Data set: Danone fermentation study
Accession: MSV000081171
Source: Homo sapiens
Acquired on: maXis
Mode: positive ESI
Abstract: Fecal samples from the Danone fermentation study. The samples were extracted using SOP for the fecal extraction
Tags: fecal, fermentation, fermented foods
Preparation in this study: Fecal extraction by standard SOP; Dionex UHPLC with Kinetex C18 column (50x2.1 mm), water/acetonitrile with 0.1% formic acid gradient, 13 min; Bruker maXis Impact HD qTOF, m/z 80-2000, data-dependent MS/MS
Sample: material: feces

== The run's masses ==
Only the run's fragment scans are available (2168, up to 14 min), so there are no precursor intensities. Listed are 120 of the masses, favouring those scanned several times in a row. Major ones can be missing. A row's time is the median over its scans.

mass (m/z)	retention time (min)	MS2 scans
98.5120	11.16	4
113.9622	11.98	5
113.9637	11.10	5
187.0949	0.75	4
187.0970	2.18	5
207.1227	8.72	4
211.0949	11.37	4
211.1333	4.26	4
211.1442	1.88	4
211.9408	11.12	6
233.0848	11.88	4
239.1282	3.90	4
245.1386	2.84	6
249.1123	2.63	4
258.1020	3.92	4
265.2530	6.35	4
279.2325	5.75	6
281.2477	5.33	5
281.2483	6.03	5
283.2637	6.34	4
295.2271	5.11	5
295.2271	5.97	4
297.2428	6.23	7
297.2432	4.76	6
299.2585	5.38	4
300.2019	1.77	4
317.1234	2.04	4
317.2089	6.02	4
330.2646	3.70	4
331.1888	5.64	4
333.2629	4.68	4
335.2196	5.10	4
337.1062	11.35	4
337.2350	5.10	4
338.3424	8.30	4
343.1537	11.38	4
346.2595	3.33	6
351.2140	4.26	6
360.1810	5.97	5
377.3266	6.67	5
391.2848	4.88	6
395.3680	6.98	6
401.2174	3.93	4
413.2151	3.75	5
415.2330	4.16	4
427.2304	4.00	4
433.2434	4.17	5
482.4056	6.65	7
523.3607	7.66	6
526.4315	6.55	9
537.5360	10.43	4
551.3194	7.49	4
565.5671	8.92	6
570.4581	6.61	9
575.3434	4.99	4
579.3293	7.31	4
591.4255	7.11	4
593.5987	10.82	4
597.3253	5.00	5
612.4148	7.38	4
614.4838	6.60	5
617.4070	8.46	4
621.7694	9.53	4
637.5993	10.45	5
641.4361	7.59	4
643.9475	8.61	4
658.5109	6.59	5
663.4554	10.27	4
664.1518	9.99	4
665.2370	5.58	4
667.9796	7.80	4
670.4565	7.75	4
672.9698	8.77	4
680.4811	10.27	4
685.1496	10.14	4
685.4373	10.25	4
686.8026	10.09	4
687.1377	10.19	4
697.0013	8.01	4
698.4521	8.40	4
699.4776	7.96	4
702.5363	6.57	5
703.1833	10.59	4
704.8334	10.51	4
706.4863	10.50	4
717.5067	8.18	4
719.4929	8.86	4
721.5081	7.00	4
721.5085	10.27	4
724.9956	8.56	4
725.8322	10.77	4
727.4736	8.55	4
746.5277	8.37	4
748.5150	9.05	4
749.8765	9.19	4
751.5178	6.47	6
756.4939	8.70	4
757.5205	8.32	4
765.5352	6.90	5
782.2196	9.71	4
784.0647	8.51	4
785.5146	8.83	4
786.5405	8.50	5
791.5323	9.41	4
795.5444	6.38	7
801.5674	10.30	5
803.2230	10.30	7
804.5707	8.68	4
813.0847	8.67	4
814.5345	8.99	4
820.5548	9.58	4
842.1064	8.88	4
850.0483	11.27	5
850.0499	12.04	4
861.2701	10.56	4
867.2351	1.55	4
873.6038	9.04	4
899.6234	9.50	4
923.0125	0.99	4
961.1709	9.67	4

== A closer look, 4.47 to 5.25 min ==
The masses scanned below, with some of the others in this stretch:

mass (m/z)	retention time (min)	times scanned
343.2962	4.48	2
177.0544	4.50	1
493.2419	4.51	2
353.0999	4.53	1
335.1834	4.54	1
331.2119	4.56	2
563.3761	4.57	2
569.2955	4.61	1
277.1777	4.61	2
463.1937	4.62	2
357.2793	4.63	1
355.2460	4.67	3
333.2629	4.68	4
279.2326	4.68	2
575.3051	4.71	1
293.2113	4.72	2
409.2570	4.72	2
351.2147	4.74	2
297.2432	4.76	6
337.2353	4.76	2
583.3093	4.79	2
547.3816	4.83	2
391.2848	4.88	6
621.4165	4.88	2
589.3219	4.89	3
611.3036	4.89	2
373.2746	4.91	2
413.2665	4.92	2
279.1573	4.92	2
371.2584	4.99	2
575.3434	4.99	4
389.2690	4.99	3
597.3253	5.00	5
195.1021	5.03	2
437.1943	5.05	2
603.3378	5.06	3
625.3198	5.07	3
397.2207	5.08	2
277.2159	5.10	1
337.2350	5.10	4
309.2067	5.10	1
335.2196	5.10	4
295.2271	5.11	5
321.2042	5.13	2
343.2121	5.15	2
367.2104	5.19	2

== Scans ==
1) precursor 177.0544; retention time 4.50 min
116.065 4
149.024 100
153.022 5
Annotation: Best ion formula, uncertain: C10H9O3+.
Ranked candidates for C10H10O4 [M+H-H2O]+:
21% Monoethyl phthalate, CCOC(=O)c1ccccc1C(=O)O
79% none of these
Peaks:
m/z 149.024 C8H5O3+

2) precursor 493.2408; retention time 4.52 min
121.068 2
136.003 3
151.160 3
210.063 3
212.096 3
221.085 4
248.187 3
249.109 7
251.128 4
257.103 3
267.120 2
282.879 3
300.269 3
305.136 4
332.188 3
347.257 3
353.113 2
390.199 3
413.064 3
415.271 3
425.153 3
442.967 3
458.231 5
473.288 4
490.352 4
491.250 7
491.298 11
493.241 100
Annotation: Best ion formula, uncertain: C24H38NaO9+. Another ion of the same compound would help confirm this.

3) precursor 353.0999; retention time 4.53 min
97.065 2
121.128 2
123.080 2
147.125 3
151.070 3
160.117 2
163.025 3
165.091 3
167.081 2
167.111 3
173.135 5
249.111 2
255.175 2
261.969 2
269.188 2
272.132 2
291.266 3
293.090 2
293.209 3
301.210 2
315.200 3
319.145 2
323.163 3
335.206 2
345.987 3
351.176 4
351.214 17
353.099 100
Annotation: Best ion formula, uncertain: C18H18NaO6+. A better scan would help confirm this.

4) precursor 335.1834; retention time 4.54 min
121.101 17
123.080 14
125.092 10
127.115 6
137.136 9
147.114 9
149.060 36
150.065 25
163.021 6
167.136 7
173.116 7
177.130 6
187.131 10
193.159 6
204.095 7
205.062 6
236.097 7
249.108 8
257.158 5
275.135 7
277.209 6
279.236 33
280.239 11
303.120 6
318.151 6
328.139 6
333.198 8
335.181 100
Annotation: Best ion formula, uncertain: C17H28NaO5+. Another ion of the same compound would help confirm this.

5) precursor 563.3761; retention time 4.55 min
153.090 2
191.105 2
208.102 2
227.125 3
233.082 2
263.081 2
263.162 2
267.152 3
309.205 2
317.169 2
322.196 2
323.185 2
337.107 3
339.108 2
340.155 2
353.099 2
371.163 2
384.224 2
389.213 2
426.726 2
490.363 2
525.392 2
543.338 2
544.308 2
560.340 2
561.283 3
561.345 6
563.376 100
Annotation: Best ion formula, uncertain: C27H56NaO10+. Another ion of the same compound would help confirm this.

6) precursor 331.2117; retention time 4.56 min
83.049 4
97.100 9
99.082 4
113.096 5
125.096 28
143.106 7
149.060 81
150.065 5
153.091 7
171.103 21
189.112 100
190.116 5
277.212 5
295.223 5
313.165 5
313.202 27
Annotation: Best ion formula, uncertain: C17H31O6+.
Ranked candidates for C17H30O6 [M+H]+:
10% O=C(O)CCCCCCCOC(=O)CCCCCCCC(=O)O (in silico)
90% none of these
Peaks:
m/z 313.202 C17H29O5+
m/z 189.112 C9H17O4+
m/z 153.091 C9H13O2+
m/z 149.060 C9H9O2+
m/z 143.106 C8H15O2+
m/z 125.096 C8H13O+
m/z 113.096 C7H13O+
m/z 83.049 C5H7O+

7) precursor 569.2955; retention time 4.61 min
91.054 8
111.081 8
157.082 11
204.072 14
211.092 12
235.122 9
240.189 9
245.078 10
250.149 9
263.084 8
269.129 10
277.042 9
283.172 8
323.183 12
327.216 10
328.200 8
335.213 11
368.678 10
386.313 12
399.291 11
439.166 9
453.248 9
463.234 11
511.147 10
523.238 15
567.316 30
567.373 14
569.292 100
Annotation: By mass alone: 111.081 C7H11O+, 91.054 C7H7+. Often a marker: 91.054 (benzyl or tropylium); isomers are possible. No formula scored well. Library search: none.

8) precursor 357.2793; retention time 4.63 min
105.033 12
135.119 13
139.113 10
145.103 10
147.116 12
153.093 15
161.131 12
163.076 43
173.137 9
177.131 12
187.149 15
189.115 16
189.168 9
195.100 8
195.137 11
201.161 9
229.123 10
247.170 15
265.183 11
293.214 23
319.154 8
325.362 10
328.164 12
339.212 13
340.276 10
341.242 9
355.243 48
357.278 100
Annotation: Ion formula C24H37O2+; adduct and structure open. A better scan would help confirm this.

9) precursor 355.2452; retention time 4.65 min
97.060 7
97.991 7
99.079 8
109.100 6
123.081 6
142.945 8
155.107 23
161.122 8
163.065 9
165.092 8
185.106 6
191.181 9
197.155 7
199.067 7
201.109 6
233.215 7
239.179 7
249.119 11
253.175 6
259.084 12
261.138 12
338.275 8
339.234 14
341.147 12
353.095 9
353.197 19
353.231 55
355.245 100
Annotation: Best ion formula, uncertain: C18H36NaO5+. Another ion of the same compound would help confirm this.

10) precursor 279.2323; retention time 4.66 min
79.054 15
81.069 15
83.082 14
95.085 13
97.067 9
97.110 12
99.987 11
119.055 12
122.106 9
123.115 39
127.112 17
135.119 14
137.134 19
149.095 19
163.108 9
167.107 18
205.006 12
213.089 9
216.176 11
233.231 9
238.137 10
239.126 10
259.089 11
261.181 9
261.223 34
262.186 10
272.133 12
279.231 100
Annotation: Ion formula C18H31O2+; adduct and structure open.

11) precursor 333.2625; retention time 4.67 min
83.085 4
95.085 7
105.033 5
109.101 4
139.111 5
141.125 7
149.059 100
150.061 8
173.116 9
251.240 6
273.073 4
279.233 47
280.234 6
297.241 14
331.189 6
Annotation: Best ion formula, uncertain: C18H37O5+. A better scan would help confirm this.

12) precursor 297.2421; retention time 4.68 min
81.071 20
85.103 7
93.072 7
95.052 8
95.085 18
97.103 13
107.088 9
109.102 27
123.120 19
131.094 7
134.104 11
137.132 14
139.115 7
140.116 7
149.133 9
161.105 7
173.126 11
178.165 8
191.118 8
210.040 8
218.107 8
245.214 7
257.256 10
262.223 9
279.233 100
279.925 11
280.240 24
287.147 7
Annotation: Ion formula C18H33O3+; adduct and structure open.

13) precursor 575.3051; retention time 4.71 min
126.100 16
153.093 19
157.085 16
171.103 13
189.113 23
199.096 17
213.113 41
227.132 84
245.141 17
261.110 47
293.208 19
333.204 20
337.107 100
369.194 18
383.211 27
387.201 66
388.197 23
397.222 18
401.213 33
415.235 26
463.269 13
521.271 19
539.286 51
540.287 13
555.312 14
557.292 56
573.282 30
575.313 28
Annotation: Best ion formula, uncertain: C28H47O12+. A better scan would help confirm this.

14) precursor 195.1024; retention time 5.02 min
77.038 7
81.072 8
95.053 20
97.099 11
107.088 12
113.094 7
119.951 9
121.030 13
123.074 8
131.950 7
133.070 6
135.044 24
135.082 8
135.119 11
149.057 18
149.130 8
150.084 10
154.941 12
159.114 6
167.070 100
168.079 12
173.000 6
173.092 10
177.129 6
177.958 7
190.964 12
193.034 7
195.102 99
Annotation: Ion formula C11H15O3+; adduct and structure open.
Ranked candidates for C11H14O3 [M+H]+:
10% Butyl paraben, CCCCOC(=O)c1ccc(O)cc1
90% none of these
Peaks:
m/z 195.102 precursor
m/z 168.079 C9H12O3+•
m/z 167.070 C9H11O3+
m/z 135.044 C8H7O2+
m/z 77.038 C6H5+

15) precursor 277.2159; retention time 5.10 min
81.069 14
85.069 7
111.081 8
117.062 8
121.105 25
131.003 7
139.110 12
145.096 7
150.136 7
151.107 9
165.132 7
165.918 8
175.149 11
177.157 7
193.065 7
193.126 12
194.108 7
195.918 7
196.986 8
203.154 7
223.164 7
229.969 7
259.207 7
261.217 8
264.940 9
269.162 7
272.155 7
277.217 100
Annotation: Best ion formula, uncertain: C18H29O2+.

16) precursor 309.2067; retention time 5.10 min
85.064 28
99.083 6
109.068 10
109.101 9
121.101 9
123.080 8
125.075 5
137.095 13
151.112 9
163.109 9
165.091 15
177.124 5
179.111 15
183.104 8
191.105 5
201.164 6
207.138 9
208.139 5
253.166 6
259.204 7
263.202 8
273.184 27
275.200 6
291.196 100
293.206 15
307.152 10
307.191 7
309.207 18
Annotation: Ion formula C18H29O4+; adduct and structure open.
Peaks:
m/z 309.207 precursor
m/z 291.196 C18H27O3+
m/z 207.138 C13H19O2+
m/z 201.164 C15H21+
m/z 165.091 C10H13O2+
m/z 151.112 C10H15O+
m/z 123.080 C8H11O+
m/z 121.101 C9H13+
m/z 109.101 C8H13+

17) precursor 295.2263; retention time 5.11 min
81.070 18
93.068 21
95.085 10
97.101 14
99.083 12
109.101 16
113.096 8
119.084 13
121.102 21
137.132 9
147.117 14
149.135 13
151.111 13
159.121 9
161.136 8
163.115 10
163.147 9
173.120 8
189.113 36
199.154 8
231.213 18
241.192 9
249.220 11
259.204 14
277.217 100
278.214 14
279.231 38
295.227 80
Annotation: Ion formula C18H31O3+; adduct and structure open.

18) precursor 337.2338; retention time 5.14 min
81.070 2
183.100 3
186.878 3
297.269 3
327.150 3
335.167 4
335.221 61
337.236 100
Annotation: Best ion formula, uncertain: C18H34NaO4+. A better scan would help confirm this.

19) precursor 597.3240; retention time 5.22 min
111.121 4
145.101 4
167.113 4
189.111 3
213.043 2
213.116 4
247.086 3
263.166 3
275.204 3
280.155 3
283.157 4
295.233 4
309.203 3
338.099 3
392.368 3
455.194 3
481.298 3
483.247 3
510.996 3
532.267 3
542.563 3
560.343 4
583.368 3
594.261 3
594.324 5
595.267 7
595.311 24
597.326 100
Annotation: By mass alone: 145.101 C11H13+. No formula scored well. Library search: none.

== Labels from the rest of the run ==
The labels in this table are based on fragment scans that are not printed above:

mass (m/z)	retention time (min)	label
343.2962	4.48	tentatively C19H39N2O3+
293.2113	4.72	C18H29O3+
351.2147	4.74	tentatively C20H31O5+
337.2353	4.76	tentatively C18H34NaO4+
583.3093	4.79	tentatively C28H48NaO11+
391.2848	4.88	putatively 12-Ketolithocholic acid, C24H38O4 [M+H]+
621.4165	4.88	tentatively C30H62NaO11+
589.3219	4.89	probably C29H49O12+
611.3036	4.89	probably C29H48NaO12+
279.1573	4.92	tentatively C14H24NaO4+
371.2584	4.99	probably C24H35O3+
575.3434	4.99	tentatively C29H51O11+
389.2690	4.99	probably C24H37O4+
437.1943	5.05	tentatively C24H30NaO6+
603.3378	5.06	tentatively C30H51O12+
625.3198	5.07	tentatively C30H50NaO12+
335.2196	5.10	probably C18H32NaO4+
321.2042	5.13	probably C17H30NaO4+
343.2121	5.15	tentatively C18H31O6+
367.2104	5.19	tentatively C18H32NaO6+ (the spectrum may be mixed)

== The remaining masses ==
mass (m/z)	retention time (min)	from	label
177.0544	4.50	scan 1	tentatively C10H9O3+
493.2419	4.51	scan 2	tentatively C24H38NaO9+
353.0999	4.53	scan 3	tentatively C18H18NaO6+
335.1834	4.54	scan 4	tentatively C17H28NaO5+
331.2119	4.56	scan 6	tentatively C17H31O6+
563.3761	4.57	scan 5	tentatively C27H56NaO10+
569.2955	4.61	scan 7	no label
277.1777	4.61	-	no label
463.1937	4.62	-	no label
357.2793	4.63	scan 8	probably C24H37O2+
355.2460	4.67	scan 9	tentatively C18H36NaO5+
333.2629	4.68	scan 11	tentatively C18H37O5+
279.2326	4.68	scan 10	probably C18H31O2+
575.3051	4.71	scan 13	tentatively C28H47O12+
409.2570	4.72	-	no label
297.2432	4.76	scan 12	probably C18H33O3+
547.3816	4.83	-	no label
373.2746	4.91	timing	probably [M+H-H2O]+ of the molecule that gives 391.2848 (putatively 12-Ketolithocholic acid)
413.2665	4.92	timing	probably [M+Na]+ of the molecule that gives 391.2848 (putatively 12-Ketolithocholic acid)
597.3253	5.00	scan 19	no label
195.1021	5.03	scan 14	C11H15O3+
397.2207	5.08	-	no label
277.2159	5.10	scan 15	tentatively C18H29O2+
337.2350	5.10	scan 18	tentatively C18H34NaO4+
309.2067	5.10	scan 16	C18H29O4+
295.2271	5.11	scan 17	probably C18H31O3+

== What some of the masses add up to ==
- At 4.88 min, 3 masses probably come from one molecule, putatively 12-Ketolithocholic acid (C24H38O4): 391.2848 [M+H]+, 413.2665 [M+Na]+ and 373.2746 [M+H-H2O]+.